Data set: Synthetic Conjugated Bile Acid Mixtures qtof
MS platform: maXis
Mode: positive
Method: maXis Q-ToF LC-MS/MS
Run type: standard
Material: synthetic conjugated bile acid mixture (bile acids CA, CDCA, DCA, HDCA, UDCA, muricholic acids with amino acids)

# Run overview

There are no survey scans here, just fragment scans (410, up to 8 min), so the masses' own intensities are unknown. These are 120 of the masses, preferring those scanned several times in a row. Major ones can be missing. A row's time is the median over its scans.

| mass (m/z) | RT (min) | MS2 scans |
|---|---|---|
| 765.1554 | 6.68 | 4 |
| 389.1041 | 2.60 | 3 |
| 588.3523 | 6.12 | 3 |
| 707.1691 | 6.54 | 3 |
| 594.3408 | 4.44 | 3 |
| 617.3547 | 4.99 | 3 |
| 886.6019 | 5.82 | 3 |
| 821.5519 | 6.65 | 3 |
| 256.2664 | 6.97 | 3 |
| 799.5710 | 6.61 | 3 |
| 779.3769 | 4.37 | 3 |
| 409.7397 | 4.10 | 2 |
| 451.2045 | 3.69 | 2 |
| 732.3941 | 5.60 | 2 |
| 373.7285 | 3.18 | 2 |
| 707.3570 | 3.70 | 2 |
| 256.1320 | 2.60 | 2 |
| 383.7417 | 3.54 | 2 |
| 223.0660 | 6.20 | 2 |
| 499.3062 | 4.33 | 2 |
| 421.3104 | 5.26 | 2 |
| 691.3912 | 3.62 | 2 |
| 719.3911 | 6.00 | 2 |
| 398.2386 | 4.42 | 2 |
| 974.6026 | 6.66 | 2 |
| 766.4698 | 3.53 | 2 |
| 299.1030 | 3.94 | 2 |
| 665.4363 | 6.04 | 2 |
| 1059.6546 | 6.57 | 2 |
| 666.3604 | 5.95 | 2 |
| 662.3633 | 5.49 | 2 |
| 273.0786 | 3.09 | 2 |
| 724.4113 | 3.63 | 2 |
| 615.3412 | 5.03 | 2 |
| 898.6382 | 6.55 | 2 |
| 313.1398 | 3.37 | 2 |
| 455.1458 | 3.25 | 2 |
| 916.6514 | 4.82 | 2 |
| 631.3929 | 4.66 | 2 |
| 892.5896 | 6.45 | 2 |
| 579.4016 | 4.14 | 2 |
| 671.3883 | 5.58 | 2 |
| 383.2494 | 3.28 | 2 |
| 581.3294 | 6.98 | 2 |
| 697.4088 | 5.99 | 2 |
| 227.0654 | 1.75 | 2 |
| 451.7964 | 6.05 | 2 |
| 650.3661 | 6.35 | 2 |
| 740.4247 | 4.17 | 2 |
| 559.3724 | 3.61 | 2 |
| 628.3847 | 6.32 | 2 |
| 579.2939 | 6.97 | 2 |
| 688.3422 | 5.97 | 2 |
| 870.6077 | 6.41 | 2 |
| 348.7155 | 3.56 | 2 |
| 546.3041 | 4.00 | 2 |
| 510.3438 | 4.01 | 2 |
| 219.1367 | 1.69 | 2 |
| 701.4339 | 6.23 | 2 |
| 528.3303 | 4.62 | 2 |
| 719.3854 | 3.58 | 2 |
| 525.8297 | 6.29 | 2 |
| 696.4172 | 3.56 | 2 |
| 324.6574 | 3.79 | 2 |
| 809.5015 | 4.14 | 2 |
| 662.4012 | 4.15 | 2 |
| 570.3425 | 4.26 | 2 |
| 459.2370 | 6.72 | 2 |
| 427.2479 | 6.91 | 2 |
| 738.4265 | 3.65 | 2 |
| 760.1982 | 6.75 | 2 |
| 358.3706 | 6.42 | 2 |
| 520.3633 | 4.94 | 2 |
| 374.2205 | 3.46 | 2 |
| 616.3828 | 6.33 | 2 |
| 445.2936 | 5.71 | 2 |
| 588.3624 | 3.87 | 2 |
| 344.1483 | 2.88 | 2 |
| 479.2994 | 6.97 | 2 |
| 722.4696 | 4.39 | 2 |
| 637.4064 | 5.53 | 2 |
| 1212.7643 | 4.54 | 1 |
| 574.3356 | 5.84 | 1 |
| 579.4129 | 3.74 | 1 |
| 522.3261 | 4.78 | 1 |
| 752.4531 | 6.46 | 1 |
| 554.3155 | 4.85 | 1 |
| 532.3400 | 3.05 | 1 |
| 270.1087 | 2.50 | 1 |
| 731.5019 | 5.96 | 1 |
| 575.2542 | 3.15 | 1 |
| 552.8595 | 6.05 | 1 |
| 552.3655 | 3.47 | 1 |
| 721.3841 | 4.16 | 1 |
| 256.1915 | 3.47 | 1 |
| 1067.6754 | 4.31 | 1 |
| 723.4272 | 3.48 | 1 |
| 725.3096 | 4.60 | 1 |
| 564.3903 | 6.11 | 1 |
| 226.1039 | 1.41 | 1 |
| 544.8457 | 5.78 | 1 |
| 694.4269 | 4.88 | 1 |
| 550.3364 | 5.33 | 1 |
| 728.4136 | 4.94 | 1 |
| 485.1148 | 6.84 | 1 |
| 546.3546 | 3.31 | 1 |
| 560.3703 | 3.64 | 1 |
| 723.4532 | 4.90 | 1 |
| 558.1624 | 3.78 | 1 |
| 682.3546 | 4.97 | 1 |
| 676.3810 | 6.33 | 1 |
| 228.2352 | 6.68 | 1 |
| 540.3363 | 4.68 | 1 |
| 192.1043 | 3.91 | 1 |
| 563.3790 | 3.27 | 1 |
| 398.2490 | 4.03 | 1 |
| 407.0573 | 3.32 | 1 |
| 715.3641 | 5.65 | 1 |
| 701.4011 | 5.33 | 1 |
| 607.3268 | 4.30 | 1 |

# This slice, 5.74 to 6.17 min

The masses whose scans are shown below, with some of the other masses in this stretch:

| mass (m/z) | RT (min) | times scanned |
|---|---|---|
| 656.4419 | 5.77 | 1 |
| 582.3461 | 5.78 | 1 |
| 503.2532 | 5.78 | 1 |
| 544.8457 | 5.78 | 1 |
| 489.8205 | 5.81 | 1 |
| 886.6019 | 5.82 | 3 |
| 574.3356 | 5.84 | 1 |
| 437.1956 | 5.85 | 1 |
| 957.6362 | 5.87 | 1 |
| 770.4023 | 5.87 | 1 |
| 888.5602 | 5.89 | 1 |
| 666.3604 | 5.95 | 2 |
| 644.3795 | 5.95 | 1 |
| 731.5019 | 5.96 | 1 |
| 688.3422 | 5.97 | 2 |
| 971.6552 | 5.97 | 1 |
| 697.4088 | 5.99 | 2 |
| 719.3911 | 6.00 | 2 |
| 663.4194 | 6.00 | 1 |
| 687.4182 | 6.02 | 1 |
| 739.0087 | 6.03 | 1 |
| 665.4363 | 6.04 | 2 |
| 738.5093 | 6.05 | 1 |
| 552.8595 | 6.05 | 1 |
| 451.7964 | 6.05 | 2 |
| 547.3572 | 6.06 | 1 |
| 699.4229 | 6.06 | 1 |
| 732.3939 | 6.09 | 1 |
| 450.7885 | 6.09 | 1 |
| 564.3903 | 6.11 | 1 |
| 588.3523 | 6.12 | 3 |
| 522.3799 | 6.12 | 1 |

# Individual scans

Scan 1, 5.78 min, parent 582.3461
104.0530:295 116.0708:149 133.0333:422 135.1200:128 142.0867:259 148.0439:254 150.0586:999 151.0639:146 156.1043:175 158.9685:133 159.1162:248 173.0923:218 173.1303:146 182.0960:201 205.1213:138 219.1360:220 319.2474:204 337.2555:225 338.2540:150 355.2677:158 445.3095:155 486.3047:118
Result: Peaks explained: 150.0586 C5H12NO2S+, 133.0333 C5H9O2S+. The ion is C31H52NO7S+.

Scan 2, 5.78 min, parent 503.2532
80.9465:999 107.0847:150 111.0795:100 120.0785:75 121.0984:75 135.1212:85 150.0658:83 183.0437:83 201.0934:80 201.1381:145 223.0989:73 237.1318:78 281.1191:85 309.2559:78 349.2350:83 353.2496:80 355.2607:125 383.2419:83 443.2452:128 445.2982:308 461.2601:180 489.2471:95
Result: No annotation.

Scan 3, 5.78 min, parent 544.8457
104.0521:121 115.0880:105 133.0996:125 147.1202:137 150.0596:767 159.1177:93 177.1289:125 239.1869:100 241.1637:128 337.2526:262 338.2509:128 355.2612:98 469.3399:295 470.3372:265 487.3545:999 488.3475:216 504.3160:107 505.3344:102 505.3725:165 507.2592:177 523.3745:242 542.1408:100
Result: Low-mass fragments fit 159.1177 C12H15+, 115.0880 C5H11N2O+.

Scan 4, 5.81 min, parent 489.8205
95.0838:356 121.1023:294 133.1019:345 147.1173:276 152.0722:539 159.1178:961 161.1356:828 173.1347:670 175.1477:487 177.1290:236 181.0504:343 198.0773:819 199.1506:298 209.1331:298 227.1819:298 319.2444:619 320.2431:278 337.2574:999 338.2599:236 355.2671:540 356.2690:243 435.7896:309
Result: Neutral losses: 3 H2O to 435.7896. Low-mass fragments fit 159.1178 C12H15+, 152.0722 C8H10NO2+, 147.1173 C11H15+, 133.1019 C10H13+, 121.1023 C9H13+.

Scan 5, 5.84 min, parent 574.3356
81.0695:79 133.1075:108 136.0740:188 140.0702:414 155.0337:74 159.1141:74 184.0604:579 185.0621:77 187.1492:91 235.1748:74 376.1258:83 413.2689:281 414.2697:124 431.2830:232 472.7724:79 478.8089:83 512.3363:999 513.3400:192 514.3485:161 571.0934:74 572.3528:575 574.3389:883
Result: Low-mass fragments fit 81.0695 C6H9+.

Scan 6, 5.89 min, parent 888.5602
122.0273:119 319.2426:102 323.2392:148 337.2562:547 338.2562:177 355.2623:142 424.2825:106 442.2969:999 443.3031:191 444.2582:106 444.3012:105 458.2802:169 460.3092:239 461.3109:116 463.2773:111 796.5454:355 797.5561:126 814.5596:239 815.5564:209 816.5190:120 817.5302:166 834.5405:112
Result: Neutral losses: C2H2O3 to 814.5596.

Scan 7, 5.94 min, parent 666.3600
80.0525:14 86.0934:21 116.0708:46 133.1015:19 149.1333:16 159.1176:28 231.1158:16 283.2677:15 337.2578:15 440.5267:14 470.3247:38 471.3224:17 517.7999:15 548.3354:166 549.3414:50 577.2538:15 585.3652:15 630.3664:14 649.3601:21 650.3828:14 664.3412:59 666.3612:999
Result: C38H45FN7O3+ fits the precursor's mass; [M+H]+ of C38H44FN7O3. Structure not assigned.

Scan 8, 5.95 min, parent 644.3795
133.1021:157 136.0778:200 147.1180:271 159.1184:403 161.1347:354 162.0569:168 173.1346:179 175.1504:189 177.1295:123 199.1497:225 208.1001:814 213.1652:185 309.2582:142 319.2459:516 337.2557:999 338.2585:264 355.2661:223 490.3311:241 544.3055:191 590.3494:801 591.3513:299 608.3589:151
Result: Neutral losses: 2 H2O to 608.3589, 3 H2O to 590.3494. Low-mass fragments fit 173.1346 C13H17+, 159.1184 C12H15+, 147.1180 C11H15+, 133.1021 C10H13+.

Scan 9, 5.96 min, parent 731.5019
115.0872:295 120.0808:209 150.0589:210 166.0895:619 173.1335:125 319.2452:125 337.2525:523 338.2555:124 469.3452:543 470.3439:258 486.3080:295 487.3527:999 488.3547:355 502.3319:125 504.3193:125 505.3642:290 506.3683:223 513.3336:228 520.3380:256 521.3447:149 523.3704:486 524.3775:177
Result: Low-mass fragments fit 173.1335 C13H17+, 120.0808 C8H10N+, 115.0872 C5H11N2O+.

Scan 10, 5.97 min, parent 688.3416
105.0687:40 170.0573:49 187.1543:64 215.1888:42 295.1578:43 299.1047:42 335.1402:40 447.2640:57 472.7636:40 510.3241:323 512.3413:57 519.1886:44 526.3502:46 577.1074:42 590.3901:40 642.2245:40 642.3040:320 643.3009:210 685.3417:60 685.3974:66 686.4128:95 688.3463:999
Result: Appears at about the same time as scan 7, and the two masses fit one molecule, C38H44FN7O3, as [M+H]+ there and [M+Na]+ here. From this scan alone: Neutral losses: C2H6O to 642.3040.

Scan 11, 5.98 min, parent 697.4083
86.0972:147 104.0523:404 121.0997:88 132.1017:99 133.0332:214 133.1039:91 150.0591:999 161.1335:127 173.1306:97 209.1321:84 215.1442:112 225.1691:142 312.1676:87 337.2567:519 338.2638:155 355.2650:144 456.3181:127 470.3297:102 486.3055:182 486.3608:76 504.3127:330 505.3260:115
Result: Low-mass fragments fit 161.1335 C12H17+, 86.0972 C5H12N+.

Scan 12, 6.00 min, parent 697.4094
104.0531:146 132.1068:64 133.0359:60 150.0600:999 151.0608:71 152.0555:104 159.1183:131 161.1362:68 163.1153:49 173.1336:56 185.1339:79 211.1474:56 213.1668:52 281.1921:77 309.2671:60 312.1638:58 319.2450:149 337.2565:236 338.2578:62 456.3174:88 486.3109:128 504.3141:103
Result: Low-mass fragments fit 173.1336 C13H17+, 159.1183 C12H15+.

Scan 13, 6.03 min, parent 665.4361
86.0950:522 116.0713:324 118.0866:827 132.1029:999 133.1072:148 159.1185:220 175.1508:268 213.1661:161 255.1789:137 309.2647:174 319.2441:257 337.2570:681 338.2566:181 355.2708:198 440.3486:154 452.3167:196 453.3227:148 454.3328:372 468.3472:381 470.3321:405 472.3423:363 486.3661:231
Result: Low-mass fragments fit 159.1185 C12H15+, 132.1029 C6H14NO2+, 118.0866 C5H12NO2+, 116.0713 C5H10NO2+.

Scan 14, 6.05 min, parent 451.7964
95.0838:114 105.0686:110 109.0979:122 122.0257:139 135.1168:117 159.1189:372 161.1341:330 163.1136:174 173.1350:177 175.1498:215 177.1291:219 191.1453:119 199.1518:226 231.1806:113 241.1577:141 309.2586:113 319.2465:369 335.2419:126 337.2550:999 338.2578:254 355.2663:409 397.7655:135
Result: Neutral losses: 3 H2O to 397.7655. Low-mass fragments fit 163.1136 C11H15O+, 161.1341 C12H17+, 135.1168 C10H15+.

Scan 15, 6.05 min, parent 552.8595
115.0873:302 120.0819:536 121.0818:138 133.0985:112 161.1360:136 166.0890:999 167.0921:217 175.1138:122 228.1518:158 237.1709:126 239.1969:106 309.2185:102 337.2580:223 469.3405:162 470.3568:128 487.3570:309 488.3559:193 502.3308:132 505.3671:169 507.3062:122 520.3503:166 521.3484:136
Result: Low-mass fragments fit 120.0819 C8H10N+, 115.0873 C5H11N2O+.

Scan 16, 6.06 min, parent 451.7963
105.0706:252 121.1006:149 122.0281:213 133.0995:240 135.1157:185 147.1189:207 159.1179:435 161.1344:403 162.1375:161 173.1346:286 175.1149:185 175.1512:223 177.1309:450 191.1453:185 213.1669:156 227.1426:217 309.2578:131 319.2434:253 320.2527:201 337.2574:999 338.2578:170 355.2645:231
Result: Low-mass fragments fit 161.1344 C12H17+, 159.1179 C12H15+, 105.0706 C8H9+.

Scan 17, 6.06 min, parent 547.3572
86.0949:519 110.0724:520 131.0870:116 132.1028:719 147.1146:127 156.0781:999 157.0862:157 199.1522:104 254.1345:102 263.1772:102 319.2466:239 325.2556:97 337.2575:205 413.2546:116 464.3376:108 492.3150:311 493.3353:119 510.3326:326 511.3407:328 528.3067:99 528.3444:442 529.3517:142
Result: Ranked ion formulas (unconfirmed): C31H51N2O4S+, score 0.17. Neutral losses: 2 H2O to 511.3407. Low-mass fragments fit 131.0870 C10H11+.

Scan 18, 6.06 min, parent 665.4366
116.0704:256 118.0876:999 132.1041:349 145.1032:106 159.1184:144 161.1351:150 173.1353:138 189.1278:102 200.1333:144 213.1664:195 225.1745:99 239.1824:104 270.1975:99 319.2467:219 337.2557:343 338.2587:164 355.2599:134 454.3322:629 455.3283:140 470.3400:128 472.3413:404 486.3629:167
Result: Low-mass fragments fit 159.1184 C12H15+, 118.0876 C5H12NO2+, 116.0704 C5H10NO2+.

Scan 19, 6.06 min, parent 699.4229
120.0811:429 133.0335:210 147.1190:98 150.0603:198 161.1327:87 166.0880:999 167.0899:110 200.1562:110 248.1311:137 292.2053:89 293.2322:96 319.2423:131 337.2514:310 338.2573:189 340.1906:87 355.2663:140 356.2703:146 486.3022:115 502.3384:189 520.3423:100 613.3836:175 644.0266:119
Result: Low-mass fragments fit 166.0880 C9H12NO2+, 161.1327 C12H17+, 120.0811 C8H10N+.

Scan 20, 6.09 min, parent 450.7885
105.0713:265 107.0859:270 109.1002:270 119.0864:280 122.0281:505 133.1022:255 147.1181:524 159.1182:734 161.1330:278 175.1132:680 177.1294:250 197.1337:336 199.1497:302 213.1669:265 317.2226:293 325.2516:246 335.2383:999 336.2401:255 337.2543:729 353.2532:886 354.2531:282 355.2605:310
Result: Low-mass fragments fit 161.1330 C12H17+, 159.1182 C12H15+, 147.1181 C11H15+, 119.0864 C9H11+, 107.0859 C8H11+.

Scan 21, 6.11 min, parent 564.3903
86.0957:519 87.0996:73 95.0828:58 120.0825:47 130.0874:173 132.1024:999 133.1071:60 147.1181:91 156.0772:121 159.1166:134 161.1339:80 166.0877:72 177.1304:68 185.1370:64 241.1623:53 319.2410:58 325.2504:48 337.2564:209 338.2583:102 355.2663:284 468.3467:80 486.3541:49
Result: Peaks explained: 355.2663 C24H35O2+, 147.1181 C11H15+, 132.1024 C6H14NO2+, 130.0874 C6H12NO2+. Best ion formula, uncertain: C32H54NO7+. Class: Steroids and steroid derivatives.

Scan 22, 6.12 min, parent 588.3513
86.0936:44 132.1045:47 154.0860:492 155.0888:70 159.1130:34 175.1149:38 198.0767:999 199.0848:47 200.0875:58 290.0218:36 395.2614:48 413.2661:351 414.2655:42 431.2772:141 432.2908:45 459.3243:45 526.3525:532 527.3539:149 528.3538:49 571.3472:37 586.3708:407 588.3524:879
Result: C31H51NNaO8+; most likely C31H51NO8 as [M+Na]+. No structure assigned. Class: Steroids and steroid derivatives.

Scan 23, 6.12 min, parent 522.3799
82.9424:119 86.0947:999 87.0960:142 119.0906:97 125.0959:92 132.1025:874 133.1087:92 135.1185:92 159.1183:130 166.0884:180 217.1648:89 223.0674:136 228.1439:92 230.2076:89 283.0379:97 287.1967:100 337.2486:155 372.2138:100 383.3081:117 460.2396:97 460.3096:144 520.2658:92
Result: The ion is C30H52NO6+. Some main peaks are unassigned, so the spectrum may be mixed.

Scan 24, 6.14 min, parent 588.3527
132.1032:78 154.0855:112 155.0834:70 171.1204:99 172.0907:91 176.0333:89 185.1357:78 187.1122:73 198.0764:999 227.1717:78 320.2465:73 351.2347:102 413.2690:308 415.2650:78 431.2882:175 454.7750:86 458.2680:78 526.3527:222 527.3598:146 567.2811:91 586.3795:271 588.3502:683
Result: C31H51NNaO8+; most likely C31H51NO8 as [M+Na]+. No structure assigned. Class: Steroids and steroid derivatives. This scan alone may not settle the call.

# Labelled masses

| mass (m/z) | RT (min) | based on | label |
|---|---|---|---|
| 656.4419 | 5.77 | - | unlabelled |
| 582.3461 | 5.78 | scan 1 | C31H52NO7S+ |
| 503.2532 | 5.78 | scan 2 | unlabelled |
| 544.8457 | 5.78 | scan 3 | unlabelled |
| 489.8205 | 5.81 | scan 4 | unlabelled |
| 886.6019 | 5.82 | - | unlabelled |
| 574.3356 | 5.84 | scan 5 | unlabelled |
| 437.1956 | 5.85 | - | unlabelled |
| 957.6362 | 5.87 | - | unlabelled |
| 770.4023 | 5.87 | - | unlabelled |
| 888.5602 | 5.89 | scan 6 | unlabelled |
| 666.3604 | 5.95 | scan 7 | probably C38H44FN7O3 [M+H]+ |
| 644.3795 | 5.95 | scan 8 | unlabelled |
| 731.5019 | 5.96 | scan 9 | unlabelled |
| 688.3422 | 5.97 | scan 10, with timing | probably [M+Na]+ of the molecule that gives 666.3604 (C38H44FN7O3) |
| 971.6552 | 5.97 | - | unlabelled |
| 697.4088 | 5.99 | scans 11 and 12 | unlabelled |
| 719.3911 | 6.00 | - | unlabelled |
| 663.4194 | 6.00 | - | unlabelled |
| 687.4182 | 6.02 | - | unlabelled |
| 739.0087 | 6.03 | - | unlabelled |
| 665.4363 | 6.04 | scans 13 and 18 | unlabelled |
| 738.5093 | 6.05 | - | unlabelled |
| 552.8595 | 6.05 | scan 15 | unlabelled |
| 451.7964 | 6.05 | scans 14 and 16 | unlabelled |
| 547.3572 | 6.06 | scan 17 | unlabelled |
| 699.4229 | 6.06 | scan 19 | unlabelled |
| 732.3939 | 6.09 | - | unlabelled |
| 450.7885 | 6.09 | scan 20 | unlabelled |
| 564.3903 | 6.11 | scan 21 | tentatively C32H54NO7+ |
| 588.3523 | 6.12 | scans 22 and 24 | probably C31H51NO8 [M+Na]+ |
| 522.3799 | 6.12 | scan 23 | probably C30H52NO6+ (the spectrum may be mixed) |

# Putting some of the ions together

- At 5.95 min, 2 masses probably come from one molecule, C38H44FN7O3: 666.3604 [M+H]+ and 688.3422 [M+Na]+.